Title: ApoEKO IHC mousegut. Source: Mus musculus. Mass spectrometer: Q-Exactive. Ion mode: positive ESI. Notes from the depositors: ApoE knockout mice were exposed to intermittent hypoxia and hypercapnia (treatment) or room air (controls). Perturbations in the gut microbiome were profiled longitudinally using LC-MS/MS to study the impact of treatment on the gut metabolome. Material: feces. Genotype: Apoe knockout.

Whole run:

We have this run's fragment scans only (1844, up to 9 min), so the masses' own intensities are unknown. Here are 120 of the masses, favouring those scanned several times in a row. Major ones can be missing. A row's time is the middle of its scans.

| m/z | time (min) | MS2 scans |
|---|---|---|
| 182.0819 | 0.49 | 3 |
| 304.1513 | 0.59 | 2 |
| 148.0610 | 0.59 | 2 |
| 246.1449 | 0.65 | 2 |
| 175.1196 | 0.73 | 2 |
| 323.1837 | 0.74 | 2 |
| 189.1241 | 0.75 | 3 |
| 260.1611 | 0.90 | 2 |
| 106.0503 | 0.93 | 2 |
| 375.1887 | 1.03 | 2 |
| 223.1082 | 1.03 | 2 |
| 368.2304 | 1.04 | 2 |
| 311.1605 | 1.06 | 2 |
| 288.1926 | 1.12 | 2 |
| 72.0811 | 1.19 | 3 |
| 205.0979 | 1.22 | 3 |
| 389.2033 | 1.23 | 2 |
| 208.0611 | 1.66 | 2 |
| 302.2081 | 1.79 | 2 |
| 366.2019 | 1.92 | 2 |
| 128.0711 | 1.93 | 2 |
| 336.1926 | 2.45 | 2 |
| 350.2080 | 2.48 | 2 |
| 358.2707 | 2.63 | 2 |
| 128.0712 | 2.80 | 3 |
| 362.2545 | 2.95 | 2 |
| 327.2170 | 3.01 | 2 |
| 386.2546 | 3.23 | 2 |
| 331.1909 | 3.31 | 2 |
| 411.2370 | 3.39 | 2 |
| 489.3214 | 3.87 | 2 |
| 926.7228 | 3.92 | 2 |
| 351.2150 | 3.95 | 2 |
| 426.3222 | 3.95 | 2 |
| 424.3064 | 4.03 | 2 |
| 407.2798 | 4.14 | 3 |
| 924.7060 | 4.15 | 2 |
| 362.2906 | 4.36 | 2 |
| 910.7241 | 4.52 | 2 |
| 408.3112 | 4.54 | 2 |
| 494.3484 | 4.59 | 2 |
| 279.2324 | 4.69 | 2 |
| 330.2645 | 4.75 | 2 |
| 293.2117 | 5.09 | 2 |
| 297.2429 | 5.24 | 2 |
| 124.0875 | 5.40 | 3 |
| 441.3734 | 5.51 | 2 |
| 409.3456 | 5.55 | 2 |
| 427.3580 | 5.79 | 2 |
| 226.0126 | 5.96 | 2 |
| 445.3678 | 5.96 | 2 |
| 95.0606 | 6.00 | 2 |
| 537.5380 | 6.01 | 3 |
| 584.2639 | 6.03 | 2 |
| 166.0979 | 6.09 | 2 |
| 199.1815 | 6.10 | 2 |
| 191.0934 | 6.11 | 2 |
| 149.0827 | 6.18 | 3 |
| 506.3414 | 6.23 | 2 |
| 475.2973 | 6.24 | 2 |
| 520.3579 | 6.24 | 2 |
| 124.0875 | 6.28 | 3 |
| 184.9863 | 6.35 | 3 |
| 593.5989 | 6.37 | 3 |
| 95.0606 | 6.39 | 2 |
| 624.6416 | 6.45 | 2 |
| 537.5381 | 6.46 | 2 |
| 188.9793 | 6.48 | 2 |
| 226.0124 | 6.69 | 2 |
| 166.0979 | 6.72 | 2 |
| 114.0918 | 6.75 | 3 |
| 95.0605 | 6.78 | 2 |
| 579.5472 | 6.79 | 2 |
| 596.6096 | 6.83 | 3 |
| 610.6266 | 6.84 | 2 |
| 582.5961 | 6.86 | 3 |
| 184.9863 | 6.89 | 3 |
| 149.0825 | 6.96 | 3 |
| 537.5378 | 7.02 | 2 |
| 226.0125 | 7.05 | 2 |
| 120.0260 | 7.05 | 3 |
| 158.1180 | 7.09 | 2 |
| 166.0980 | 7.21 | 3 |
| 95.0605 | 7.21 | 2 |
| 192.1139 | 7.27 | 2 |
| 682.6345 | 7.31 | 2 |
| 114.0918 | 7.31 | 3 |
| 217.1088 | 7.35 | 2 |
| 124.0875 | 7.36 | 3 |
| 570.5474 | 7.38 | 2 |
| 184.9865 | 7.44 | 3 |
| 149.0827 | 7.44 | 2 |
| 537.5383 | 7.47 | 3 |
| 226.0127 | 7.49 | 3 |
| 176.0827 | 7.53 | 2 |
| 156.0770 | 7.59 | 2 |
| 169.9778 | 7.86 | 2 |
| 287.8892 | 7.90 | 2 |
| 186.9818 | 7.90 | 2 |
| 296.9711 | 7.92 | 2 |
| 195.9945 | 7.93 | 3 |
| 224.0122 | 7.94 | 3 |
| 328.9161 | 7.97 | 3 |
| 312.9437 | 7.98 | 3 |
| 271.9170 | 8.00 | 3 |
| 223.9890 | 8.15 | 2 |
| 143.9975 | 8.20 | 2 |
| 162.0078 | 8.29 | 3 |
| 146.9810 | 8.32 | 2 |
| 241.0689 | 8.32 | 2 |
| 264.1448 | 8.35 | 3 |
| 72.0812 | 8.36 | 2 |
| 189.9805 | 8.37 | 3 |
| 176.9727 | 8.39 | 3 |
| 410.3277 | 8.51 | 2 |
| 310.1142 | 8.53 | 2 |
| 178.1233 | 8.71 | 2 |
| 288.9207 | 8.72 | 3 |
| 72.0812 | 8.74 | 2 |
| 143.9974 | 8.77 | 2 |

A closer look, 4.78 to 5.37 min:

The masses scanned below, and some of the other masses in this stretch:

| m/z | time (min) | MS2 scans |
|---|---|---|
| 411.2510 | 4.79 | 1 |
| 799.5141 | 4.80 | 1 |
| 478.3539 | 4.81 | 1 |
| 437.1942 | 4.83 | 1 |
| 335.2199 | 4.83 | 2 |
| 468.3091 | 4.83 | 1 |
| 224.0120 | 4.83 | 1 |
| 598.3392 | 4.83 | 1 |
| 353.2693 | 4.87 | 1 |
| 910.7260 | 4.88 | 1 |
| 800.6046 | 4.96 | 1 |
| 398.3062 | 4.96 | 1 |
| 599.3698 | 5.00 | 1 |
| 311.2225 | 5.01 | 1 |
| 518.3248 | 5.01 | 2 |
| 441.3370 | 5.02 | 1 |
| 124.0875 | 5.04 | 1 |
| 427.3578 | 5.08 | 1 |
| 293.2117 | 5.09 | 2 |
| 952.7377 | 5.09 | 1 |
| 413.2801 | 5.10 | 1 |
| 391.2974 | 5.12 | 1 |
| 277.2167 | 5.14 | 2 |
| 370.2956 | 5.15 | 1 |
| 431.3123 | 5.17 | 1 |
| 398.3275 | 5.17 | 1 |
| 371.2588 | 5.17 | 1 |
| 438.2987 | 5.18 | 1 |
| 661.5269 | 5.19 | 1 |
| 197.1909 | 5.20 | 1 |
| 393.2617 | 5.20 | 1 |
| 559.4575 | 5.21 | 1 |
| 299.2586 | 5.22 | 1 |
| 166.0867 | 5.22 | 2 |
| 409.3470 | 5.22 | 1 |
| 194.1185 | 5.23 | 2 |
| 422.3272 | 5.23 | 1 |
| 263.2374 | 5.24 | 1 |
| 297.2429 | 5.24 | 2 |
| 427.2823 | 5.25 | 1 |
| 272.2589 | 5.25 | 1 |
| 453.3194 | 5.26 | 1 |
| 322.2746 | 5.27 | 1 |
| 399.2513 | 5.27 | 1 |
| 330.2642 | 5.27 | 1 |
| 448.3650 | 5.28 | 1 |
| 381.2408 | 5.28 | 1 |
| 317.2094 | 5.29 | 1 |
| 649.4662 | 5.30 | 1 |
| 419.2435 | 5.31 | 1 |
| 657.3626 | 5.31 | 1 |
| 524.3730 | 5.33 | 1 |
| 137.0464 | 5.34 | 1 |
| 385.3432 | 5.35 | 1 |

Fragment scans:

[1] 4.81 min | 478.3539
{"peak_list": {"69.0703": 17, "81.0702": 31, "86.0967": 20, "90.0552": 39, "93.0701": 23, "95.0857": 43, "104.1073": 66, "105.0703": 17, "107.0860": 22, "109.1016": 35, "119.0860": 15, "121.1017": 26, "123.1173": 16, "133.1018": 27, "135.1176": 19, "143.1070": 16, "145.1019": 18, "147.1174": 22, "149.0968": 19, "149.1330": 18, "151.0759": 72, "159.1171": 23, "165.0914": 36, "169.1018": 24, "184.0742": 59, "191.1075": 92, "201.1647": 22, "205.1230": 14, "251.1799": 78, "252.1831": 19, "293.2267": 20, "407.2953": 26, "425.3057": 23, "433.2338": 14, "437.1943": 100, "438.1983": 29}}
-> Small ions: 169.1018 C13H13+, 159.1171 C12H15+, 149.1330 C11H17+, 149.0968 C10H13O+, 147.1174 C11H15+, 145.1019 C11H13+, 143.1070 C8H15O2+, 135.1176 C10H15+, 133.1018 C10H13+, 123.1173 C9H15+, 121.1017 C9H13+, 119.0860 C9H11+, 109.1016 C8H13+, 107.0860 C8H11+, 105.0703 C8H9+, 104.1073 C5H14NO+, 95.0857 C7H11+, 93.0701 C7H9+, 90.0552 C3H8NO2+, 86.0967 C5H12N+, 81.0702 C6H9+, 69.0703 C5H9+. Formula: undetermined. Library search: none.

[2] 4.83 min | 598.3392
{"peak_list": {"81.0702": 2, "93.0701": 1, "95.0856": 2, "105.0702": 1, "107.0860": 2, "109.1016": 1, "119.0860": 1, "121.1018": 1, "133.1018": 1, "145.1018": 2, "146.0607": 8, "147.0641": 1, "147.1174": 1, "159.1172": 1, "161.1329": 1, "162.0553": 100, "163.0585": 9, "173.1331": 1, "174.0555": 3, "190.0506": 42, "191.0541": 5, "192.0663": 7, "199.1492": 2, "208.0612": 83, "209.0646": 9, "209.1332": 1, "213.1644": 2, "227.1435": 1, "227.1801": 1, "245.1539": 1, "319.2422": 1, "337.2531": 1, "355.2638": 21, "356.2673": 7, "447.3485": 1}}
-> Formula: undetermined. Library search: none. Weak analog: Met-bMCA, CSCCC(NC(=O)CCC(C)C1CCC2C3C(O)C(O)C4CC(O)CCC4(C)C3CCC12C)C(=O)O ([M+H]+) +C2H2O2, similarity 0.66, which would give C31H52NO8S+.

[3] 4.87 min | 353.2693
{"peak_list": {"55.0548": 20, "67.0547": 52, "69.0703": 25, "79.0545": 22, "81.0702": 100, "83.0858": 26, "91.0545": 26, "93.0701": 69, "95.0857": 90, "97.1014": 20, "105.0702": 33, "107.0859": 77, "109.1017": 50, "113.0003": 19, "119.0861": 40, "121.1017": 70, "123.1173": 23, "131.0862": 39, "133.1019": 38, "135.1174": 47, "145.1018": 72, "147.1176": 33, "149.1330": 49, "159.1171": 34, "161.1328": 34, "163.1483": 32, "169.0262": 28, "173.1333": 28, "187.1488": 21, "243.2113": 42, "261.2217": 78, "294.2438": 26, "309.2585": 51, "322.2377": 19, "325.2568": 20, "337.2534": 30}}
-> A weak lead: MG 18:3, C21H36O4, [M+H]+.
Peak formulas, by exact mass: 55.0548 C4H7+; 67.0547 C5H7+; 69.0703 C5H9+; 79.0545 C6H7+; 81.0702 C6H9+; 83.0858 C6H11+; 91.0545 C7H7+; 93.0701 C7H9+; 95.0857 C7H11+; 97.1014 C7H13+; 105.0702 C8H9+; 107.0859 C8H11+; 109.1017 C8H13+; 119.0861 C9H11+; 121.1017 C9H13+; 123.1173 C9H15+; 131.0862 C10H11+; 133.1019 C10H13+; 135.1174 C10H15+; 145.1018 C11H13+; 147.1176 C11H15+; 149.1330 C11H17+; 159.1171 C12H15+; 161.1328 C12H17+; 163.1483 C12H19+; 173.1333 C13H17+; 187.1488 C14H19+; 243.2113 C18H27+; 261.2217 C18H29O+

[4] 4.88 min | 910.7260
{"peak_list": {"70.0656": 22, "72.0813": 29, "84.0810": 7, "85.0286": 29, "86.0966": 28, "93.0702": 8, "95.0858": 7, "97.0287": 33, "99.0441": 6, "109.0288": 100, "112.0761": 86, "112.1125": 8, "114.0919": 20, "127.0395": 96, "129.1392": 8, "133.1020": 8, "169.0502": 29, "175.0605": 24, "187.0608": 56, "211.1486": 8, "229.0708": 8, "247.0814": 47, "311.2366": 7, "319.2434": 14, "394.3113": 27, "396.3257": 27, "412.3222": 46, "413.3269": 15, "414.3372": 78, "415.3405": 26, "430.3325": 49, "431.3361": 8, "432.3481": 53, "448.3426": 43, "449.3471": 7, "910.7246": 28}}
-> Small ions: 169.0502 C8H9O4+, 133.1020 C10H13+, 129.1392 C7H17N2+, 127.0395 C6H7O3+, 114.0919 C6H12NO+, 112.1125 C7H14N+, 112.0761 C6H10NO+, 109.0288 C6H5O2+, 99.0441 C5H7O2+, 97.0287 C5H5O2+, 95.0858 C7H11+, 93.0702 C7H9+, 86.0966 C5H12N+, 85.0286 C4H5O2+, 84.0810 C5H10N+, 72.0813 C4H10N+, 70.0656 C4H8N+. Formula: undetermined. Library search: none.

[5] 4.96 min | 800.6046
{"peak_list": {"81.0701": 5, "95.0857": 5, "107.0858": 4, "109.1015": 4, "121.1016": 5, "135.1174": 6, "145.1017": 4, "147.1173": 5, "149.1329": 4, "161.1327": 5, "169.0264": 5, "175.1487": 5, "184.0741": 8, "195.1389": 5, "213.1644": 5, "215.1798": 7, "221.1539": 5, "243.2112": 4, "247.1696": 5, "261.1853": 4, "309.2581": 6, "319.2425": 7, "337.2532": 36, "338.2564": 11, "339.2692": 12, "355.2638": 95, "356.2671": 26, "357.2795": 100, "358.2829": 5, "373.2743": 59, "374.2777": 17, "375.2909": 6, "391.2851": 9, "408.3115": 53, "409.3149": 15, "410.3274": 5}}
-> Small ions: 161.1327 C12H17+, 147.1173 C11H15+, 135.1174 C10H15+, 121.1016 C9H13+. Formula: undetermined. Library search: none.

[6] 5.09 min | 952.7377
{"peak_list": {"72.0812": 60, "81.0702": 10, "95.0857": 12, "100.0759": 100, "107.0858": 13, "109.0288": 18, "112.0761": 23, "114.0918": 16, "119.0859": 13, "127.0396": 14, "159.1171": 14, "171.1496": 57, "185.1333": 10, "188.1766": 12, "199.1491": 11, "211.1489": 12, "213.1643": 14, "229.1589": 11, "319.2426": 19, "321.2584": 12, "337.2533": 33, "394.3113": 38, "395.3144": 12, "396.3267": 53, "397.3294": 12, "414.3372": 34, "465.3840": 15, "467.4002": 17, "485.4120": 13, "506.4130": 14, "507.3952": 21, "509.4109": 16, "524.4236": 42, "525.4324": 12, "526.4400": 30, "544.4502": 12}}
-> Small ions: 171.1496 C9H19N2O+, 159.1171 C12H15+, 127.0396 C6H7O3+, 119.0859 C9H11+, 114.0918 C6H12NO+, 112.0761 C6H10NO+, 109.0288 C6H5O2+, 107.0858 C8H11+, 100.0759 C5H10NO+, 95.0857 C7H11+, 81.0702 C6H9+, 72.0812 C4H10N+. Formula: undetermined. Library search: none.

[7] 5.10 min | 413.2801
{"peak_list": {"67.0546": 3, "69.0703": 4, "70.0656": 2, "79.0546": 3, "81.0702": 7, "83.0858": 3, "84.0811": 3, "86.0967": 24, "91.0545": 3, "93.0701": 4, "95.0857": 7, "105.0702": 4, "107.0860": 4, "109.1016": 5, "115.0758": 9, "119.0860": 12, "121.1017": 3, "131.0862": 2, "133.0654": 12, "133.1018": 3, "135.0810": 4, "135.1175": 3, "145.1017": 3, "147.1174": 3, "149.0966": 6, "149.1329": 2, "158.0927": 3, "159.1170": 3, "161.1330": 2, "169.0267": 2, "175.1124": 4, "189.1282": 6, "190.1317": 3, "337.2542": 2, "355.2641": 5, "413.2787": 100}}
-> Likely formula C23H38N2O3 ([M+Na]+, ion C23H38N2NaO3+). This ion alone may not settle the call.
Peak formulas, by exact mass: 67.0546 C5H7+; 69.0703 C5H9+; 70.0656 C4H8N+; 79.0546 C6H7+; 81.0702 C6H9+; 83.0858 C6H11+; 84.0811 C5H10N+; 86.0967 C5H12N+; 91.0545 C7H7+; 93.0701 C7H9+; 95.0857 C7H11+; 105.0702 C8H9+; 107.0860 C8H11+; 109.1016 C8H13+; 115.0758 C6H11O2+; 119.0860 C9H11+; 121.1017 C9H13+; 131.0862 C10H11+; 133.0654 C9H9O+; 133.1018 C10H13+; 135.0810 C9H11O+; 135.1175 C10H15+; 145.1017 C11H13+; 147.1174 C11H15+; 149.0966 C10H13O+; 149.1329 C11H17+; 159.1170 C12H15+; 161.1330 C12H17+; 169.0267 C9H6NaO2+; 175.1124 C12H15O+; 189.1282 C13H17O+; 413.2787 C23H38N2NaO3+ (precursor)

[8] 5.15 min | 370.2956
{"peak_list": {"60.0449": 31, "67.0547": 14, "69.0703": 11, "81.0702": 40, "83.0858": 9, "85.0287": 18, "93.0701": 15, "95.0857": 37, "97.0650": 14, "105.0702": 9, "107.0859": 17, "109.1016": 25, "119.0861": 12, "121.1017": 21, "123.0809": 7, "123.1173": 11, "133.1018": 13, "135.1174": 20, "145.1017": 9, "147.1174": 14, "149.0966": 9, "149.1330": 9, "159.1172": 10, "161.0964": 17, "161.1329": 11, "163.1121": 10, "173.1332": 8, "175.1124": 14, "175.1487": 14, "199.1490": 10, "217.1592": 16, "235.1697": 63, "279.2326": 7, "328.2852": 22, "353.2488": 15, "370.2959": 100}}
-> The ion is C21H40NO4+.
Peak formulas, by exact mass: 60.0449 C2H6NO+; 67.0547 C5H7+; 69.0703 C5H9+; 81.0702 C6H9+; 83.0858 C6H11+; 85.0287 C4H5O2+; 93.0701 C7H9+; 95.0857 C7H11+; 97.0650 C6H9O+; 105.0702 C8H9+; 107.0859 C8H11+; 109.1016 C8H13+; 119.0861 C9H11+; 121.1017 C9H13+; 123.0809 C8H11O+; 123.1173 C9H15+; 133.1018 C10H13+; 135.1174 C10H15+; 145.1017 C11H13+; 147.1174 C11H15+; 149.0966 C10H13O+; 149.1330 C11H17+; 159.1172 C12H15+; 161.0964 C11H13O+; 161.1329 C12H17+; 163.1121 C11H15O+; 173.1332 C13H17+; 175.1124 C12H15O+; 175.1487 C13H19+; 199.1490 C15H19+; 279.2326 C18H31O2+; 328.2852 C19H38NO3+; 370.2959 C21H40NO4+ (precursor)

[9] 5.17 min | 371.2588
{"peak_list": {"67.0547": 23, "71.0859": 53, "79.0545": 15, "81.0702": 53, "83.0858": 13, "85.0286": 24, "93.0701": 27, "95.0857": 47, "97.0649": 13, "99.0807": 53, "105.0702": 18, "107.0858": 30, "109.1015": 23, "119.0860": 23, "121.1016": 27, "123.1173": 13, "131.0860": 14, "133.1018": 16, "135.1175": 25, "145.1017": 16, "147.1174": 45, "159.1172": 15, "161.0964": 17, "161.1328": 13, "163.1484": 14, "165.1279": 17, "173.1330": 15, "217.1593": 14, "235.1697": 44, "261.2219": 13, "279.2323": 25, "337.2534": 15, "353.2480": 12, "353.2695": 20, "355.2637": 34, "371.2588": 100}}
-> Likely 3-oxochola-4,6-dien-24-oate, CC(CCC(=O)O)C1CCC2C3C=CC4=CC(=O)CCC4(C)C3CCC12C (C24H34O3, [M+H]+). Class: Steroids and steroid derivatives.
Structure candidates for C24H34O3 [M+H]+, most likely first: 3-oxochola-4,6-dien-24-oate, CC(CCC(=O)O)C1CCC2C3C=CC4=CC(=O)CCC4(C)C3CCC12C 0.80; none of these 0.20
Peak formulas, by exact mass: 67.0547 C5H7+; 71.0859 C5H11+; 79.0545 C6H7+; 81.0702 C6H9+; 83.0858 C6H11+; 85.0286 C4H5O2+; 93.0701 C7H9+; 95.0857 C7H11+; 97.0649 C6H9O+; 99.0807 C6H11O+; 105.0702 C8H9+; 107.0858 C8H11+; 109.1015 C8H13+; 119.0860 C9H11+; 121.1016 C9H13+; 123.1173 C9H15+; 131.0860 C10H11+; 133.1018 C10H13+; 135.1175 C10H15+; 145.1017 C11H13+; 147.1174 C11H15+; 159.1172 C12H15+; 161.0964 C11H13O+; 161.1328 C12H17+; 163.1484 C12H19+; 165.1279 C11H17O+; 173.1330 C13H17+; 217.1593 C15H21O+; 235.1697 C15H23O2+; 261.2219 C18H29O+; 279.2323 C18H31O2+; 353.2480 C24H33O2+; 371.2588 C24H35O3+ (precursor)

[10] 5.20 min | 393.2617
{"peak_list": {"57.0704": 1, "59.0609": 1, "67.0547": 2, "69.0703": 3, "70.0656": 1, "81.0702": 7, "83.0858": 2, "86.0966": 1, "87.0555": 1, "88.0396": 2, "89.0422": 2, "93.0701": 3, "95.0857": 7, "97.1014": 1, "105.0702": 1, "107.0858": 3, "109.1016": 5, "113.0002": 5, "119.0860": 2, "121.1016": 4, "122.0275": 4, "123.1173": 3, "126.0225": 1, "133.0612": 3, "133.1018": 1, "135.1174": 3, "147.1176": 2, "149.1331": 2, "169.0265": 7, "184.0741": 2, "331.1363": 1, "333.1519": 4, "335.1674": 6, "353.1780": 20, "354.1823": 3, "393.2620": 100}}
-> Best ion formula, uncertain: C21H38NaO5+. This scan alone may not settle the call.
Peak formulas, by exact mass: 57.0704 C4H9+; 67.0547 C5H7+; 69.0703 C5H9+; 81.0702 C6H9+; 83.0858 C6H11+; 93.0701 C7H9+; 95.0857 C7H11+; 97.1014 C7H13+; 105.0702 C8H9+; 107.0858 C8H11+; 109.1016 C8H13+; 119.0860 C9H11+; 121.1016 C9H13+; 123.1173 C9H15+; 133.1018 C10H13+; 135.1174 C10H15+; 147.1176 C11H15+; 149.1331 C11H17+; 393.2620 C21H38NaO5+ (precursor)

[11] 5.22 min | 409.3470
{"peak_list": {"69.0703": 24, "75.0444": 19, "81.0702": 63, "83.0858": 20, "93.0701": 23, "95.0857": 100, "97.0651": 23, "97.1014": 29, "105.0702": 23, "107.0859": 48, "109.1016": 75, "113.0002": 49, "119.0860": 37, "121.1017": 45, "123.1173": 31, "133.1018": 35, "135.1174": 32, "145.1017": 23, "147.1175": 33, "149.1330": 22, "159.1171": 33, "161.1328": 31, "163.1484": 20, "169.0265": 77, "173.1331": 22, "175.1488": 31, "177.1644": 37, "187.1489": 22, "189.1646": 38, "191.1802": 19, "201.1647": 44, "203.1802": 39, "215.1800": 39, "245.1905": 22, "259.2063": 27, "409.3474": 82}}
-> The ion is C29H45O+. This scan alone may not settle the call.
Peak formulas, by exact mass: 69.0703 C5H9+; 81.0702 C6H9+; 83.0858 C6H11+; 93.0701 C7H9+; 95.0857 C7H11+; 97.0651 C6H9O+; 97.1014 C7H13+; 105.0702 C8H9+; 107.0859 C8H11+; 109.1016 C8H13+; 119.0860 C9H11+; 121.1017 C9H13+; 123.1173 C9H15+; 133.1018 C10H13+; 135.1174 C10H15+; 145.1017 C11H13+; 147.1175 C11H15+; 149.1330 C11H17+; 159.1171 C12H15+; 161.1328 C12H17+; 163.1484 C12H19+; 173.1331 C13H17+; 175.1488 C13H19+; 177.1644 C13H21+; 187.1489 C14H19+; 189.1646 C14H21+; 191.1802 C14H23+; 201.1647 C15H21+; 203.1802 C15H23+; 215.1800 C16H23+; 245.1905 C17H25O+; 259.2063 C18H27O+; 409.3474 C29H45O+ (precursor)

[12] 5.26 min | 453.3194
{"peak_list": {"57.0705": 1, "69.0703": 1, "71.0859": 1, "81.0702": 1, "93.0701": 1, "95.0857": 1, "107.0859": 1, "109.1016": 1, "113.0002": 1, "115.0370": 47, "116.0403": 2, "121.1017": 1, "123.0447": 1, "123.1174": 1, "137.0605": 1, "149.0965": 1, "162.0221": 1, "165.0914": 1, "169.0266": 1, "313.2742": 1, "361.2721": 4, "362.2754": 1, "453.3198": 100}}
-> Best ion formula, uncertain: C24H46NaO6+.
Peak formulas, by exact mass: 115.0370 C3H8NaO3+; 361.2721 C21H38NaO3+; 453.3198 C24H46NaO6+ (precursor)

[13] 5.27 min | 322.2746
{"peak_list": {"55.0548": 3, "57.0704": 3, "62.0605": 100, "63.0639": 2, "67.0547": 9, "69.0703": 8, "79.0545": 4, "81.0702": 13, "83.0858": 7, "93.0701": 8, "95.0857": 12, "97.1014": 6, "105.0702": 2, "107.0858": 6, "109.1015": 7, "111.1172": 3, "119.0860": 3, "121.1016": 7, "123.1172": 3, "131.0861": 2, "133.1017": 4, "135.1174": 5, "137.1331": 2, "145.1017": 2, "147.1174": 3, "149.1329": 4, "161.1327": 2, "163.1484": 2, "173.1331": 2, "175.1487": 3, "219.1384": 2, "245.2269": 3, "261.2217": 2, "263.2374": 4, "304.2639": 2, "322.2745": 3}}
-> A weak lead: NAE 18:3, C20H35NO2, [M+H]+.
Peak formulas, by exact mass: 62.0605 C2H8NO+; 67.0547 C5H7+; 69.0703 C5H9+; 81.0702 C6H9+; 83.0858 C6H11+; 93.0701 C7H9+; 95.0857 C7H11+; 97.1014 C7H13+; 107.0858 C8H11+; 109.1015 C8H13+; 121.1016 C9H13+; 133.1017 C10H13+; 135.1174 C10H15+; 322.2745 C20H36NO2+ (precursor)

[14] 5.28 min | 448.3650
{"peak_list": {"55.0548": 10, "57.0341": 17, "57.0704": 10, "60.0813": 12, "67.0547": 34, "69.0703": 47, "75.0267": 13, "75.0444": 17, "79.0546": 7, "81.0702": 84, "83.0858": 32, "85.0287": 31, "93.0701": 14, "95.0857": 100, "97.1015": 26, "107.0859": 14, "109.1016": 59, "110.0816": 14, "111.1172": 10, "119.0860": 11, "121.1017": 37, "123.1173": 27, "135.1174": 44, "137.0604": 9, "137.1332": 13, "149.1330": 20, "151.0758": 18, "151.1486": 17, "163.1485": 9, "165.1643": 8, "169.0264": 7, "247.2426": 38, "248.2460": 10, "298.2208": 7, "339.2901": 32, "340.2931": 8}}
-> Best ion formula, uncertain: C24H50NO6+.
Peak formulas, by exact mass: 55.0548 C4H7+; 57.0341 C3H5O+; 57.0704 C4H9+; 67.0547 C5H7+; 69.0703 C5H9+; 75.0444 C3H7O2+; 79.0546 C6H7+; 81.0702 C6H9+; 83.0858 C6H11+; 85.0287 C4H5O2+; 93.0701 C7H9+; 95.0857 C7H11+; 97.1015 C7H13+; 107.0859 C8H11+; 109.1016 C8H13+; 111.1172 C8H15+; 119.0860 C9H11+; 121.1017 C9H13+; 123.1173 C9H15+; 135.1174 C10H15+; 137.0604 C8H9O2+; 137.1332 C10H17+; 149.1330 C11H17+; 151.0758 C9H11O2+; 151.1486 C11H19+; 163.1485 C12H19+; 165.1643 C12H21+; 339.2901 C21H39O3+

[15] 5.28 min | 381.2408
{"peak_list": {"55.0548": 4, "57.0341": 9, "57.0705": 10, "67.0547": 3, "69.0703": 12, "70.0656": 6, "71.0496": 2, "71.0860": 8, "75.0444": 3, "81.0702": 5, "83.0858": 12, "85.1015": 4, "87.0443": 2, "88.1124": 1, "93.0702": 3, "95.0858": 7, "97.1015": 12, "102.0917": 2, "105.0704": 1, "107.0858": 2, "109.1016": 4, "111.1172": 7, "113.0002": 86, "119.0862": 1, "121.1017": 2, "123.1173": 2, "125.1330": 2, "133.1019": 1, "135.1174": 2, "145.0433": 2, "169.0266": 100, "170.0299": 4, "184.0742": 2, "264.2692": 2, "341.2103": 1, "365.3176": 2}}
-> Best ion formula, uncertain: C18H38O6P+. This ion alone may not settle the call.
Peak formulas, by exact mass: 55.0548 C4H7+; 57.0341 C3H5O+; 57.0705 C4H9+; 69.0703 C5H9+; 71.0860 C5H11+; 81.0702 C6H9+; 83.0858 C6H11+; 85.1015 C6H13+; 95.0858 C7H11+; 97.1015 C7H13+; 111.1172 C8H15+; 113.0002 CH6O4P+; 169.0266 C4H10O5P+

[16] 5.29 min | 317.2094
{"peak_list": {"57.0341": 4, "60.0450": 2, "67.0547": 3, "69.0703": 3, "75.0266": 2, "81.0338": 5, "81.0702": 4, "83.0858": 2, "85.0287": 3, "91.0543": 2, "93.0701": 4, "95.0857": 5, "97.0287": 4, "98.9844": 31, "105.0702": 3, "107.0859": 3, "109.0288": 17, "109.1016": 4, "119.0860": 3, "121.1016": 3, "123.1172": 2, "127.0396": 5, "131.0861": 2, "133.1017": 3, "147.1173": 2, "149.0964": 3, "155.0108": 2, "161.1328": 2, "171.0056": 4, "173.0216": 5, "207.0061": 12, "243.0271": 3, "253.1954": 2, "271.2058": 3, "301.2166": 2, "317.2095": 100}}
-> Likely formula C18H30O3 ([M+Na]+, ion C18H30NaO3+).
Peak formulas, by exact mass: 57.0341 C3H5O+; 67.0547 C5H7+; 69.0703 C5H9+; 81.0338 C5H5O+; 81.0702 C6H9+; 83.0858 C6H11+; 85.0287 C4H5O2+; 91.0543 C7H7+; 93.0701 C7H9+; 95.0857 C7H11+; 97.0287 C5H5O2+; 105.0702 C8H9+; 107.0859 C8H11+; 109.0288 C6H5O2+; 109.1016 C8H13+; 119.0860 C9H11+; 121.1016 C9H13+; 123.1172 C9H15+; 127.0396 C6H7O3+; 131.0861 C10H11+; 133.1017 C10H13+; 147.1173 C11H15+; 149.0964 C10H13O+; 161.1328 C12H17+; 317.2095 C18H30NaO3+ (precursor)

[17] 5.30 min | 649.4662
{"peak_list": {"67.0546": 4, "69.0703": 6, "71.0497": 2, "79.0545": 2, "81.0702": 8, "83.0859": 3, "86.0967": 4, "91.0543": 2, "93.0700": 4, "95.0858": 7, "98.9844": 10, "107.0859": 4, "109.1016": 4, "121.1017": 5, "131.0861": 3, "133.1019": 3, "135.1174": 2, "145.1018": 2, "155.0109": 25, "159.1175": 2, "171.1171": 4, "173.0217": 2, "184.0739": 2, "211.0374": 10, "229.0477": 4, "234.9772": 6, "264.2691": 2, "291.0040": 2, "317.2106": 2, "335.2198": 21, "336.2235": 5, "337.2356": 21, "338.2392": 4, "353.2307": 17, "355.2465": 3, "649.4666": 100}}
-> Small ions: 171.1171 C13H15+, 159.1175 C12H15+, 145.1018 C11H13+, 135.1174 C10H15+, 133.1019 C10H13+, 131.0861 C10H11+, 121.1017 C9H13+, 109.1016 C8H13+, 107.0859 C8H11+, 95.0858 C7H11+, 93.0700 C7H9+, 91.0543 C7H7+, 86.0967 C5H12N+, 83.0859 C6H11+, 81.0702 C6H9+, 79.0545 C6H7+, 71.0497 C4H7O+, 69.0703 C5H9+, 67.0546 C5H7+. Formula: undetermined. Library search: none.

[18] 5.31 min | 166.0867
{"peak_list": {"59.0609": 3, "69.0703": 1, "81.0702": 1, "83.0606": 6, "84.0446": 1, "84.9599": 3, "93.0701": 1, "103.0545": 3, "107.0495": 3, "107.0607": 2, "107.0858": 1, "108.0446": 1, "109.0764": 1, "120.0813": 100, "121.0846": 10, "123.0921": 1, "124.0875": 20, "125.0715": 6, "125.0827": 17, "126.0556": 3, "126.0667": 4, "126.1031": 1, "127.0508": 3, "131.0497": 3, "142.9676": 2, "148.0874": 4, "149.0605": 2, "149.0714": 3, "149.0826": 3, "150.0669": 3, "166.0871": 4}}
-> Likely Phenylalanine, NC(Cc1ccccc1)C(=O)O (C9H11NO2, [M+H]+).
Structure candidates for C9H11NO2 [M+H]+, most likely first: Phenylalanine, NC(Cc1ccccc1)C(=O)O 0.88; none of these 0.12
Peak formulas, by exact mass: 120.0813 C8H10N+ phenylalanine immonium; 166.0871 C9H12NO2+ (precursor)

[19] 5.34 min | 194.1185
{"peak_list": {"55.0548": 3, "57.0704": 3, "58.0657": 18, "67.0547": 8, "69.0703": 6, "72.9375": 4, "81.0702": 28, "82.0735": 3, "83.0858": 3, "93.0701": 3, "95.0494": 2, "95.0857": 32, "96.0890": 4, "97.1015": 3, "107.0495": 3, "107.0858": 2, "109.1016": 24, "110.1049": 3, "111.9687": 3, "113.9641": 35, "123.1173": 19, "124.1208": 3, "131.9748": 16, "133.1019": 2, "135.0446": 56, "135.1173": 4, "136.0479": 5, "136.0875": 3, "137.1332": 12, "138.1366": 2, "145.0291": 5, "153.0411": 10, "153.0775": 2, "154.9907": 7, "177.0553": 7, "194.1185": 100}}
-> Best ion formula, uncertain: C11H16NO2+.
Peak formulas, by exact mass: 55.0548 C4H7+; 57.0704 C4H9+; 58.0657 C3H8N+; 67.0547 C5H7+; 69.0703 C5H9+; 81.0702 C6H9+; 83.0858 C6H11+; 93.0701 C7H9+; 95.0857 C7H11+; 97.1015 C7H13+; 107.0495 C7H7O+; 109.1016 C8H13+; 123.1173 C9H15+; 135.0446 C8H7O2+; 135.1173 C10H15+; 194.1185 C11H16NO2+ (precursor)

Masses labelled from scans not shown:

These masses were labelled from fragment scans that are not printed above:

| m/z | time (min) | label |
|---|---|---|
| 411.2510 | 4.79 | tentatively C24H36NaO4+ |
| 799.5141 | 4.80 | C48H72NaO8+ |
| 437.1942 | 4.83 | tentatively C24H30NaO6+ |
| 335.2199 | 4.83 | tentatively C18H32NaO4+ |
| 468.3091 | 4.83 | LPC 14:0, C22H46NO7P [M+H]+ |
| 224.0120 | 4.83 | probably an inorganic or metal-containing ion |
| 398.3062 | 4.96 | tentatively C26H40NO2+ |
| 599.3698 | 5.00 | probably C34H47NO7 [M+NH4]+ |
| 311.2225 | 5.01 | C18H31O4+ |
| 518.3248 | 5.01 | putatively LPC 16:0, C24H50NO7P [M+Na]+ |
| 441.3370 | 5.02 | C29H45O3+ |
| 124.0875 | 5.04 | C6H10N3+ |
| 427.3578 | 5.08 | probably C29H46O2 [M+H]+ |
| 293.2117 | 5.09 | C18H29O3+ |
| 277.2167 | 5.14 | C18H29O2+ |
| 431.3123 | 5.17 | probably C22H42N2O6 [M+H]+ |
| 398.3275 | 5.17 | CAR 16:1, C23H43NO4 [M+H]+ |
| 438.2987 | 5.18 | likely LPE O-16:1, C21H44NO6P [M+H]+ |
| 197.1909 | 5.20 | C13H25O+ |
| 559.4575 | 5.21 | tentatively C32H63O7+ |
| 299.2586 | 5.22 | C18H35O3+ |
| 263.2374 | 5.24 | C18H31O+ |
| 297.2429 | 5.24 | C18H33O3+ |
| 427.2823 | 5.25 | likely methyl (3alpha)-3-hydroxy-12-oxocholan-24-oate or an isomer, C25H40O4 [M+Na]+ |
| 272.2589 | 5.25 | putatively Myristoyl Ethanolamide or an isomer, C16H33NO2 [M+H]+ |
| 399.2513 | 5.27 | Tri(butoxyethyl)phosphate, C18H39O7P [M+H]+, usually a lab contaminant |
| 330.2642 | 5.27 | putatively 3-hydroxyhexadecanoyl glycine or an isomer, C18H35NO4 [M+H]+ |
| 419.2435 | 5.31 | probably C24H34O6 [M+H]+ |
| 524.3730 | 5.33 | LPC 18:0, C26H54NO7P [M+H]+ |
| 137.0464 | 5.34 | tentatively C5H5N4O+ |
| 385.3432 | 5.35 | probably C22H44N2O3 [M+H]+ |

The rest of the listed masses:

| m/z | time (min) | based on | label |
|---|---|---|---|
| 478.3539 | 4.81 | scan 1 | unassigned |
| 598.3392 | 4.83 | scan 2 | unassigned |
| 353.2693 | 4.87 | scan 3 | tentatively MG 18:3, C21H36O4 [M+H]+ |
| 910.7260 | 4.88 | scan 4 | unassigned |
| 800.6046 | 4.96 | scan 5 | unassigned |
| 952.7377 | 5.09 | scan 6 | unassigned |
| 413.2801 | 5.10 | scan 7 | probably C23H38N2O3 [M+Na]+ |
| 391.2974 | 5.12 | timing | probably [M+H]+ of the molecule that gives 413.2801 (C23H38N2O3) |
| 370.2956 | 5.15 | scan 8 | C21H40NO4+ |
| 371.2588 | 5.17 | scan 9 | likely 3-oxochola-4,6-dien-24-oate, C24H34O3 [M+H]+ |
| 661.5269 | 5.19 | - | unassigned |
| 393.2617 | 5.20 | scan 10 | tentatively C21H38NaO5+ |
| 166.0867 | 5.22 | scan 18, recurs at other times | likely Phenylalanine, C9H11NO2 [M+H]+ (perhaps background, or a peak's tail) |
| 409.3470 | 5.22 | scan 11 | probably C29H45O+ |
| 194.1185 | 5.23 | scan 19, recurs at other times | tentatively C11H16NO2+ (perhaps background, or a peak's tail) |
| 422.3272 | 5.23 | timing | probably [M+NH4]+ of the molecule that gives 427.2823 (C25H40O4) |
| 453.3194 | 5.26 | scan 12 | tentatively C24H46NaO6+ |
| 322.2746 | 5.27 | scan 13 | tentatively NAE 18:3, C20H35NO2 [M+H]+ |
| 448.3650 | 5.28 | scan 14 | tentatively C24H50NO6+ |
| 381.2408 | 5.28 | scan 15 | tentatively C18H38O6P+ |
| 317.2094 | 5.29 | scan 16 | probably C18H30O3 [M+Na]+ |
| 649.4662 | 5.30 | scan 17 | unassigned |
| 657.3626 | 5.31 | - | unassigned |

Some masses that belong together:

- At 5.10 min, 2 masses probably come from one molecule, C23H38N2O3: 413.2801 [M+Na]+ and 391.2974 [M+H]+.
- At 5.25 min, 2 masses probably come from one molecule, likely methyl (3alpha)-3-hydroxy-12-oxocholan-24-oate or an isomer (C25H40O4): 427.2823 [M+Na]+ and 422.3272 [M+NH4]+.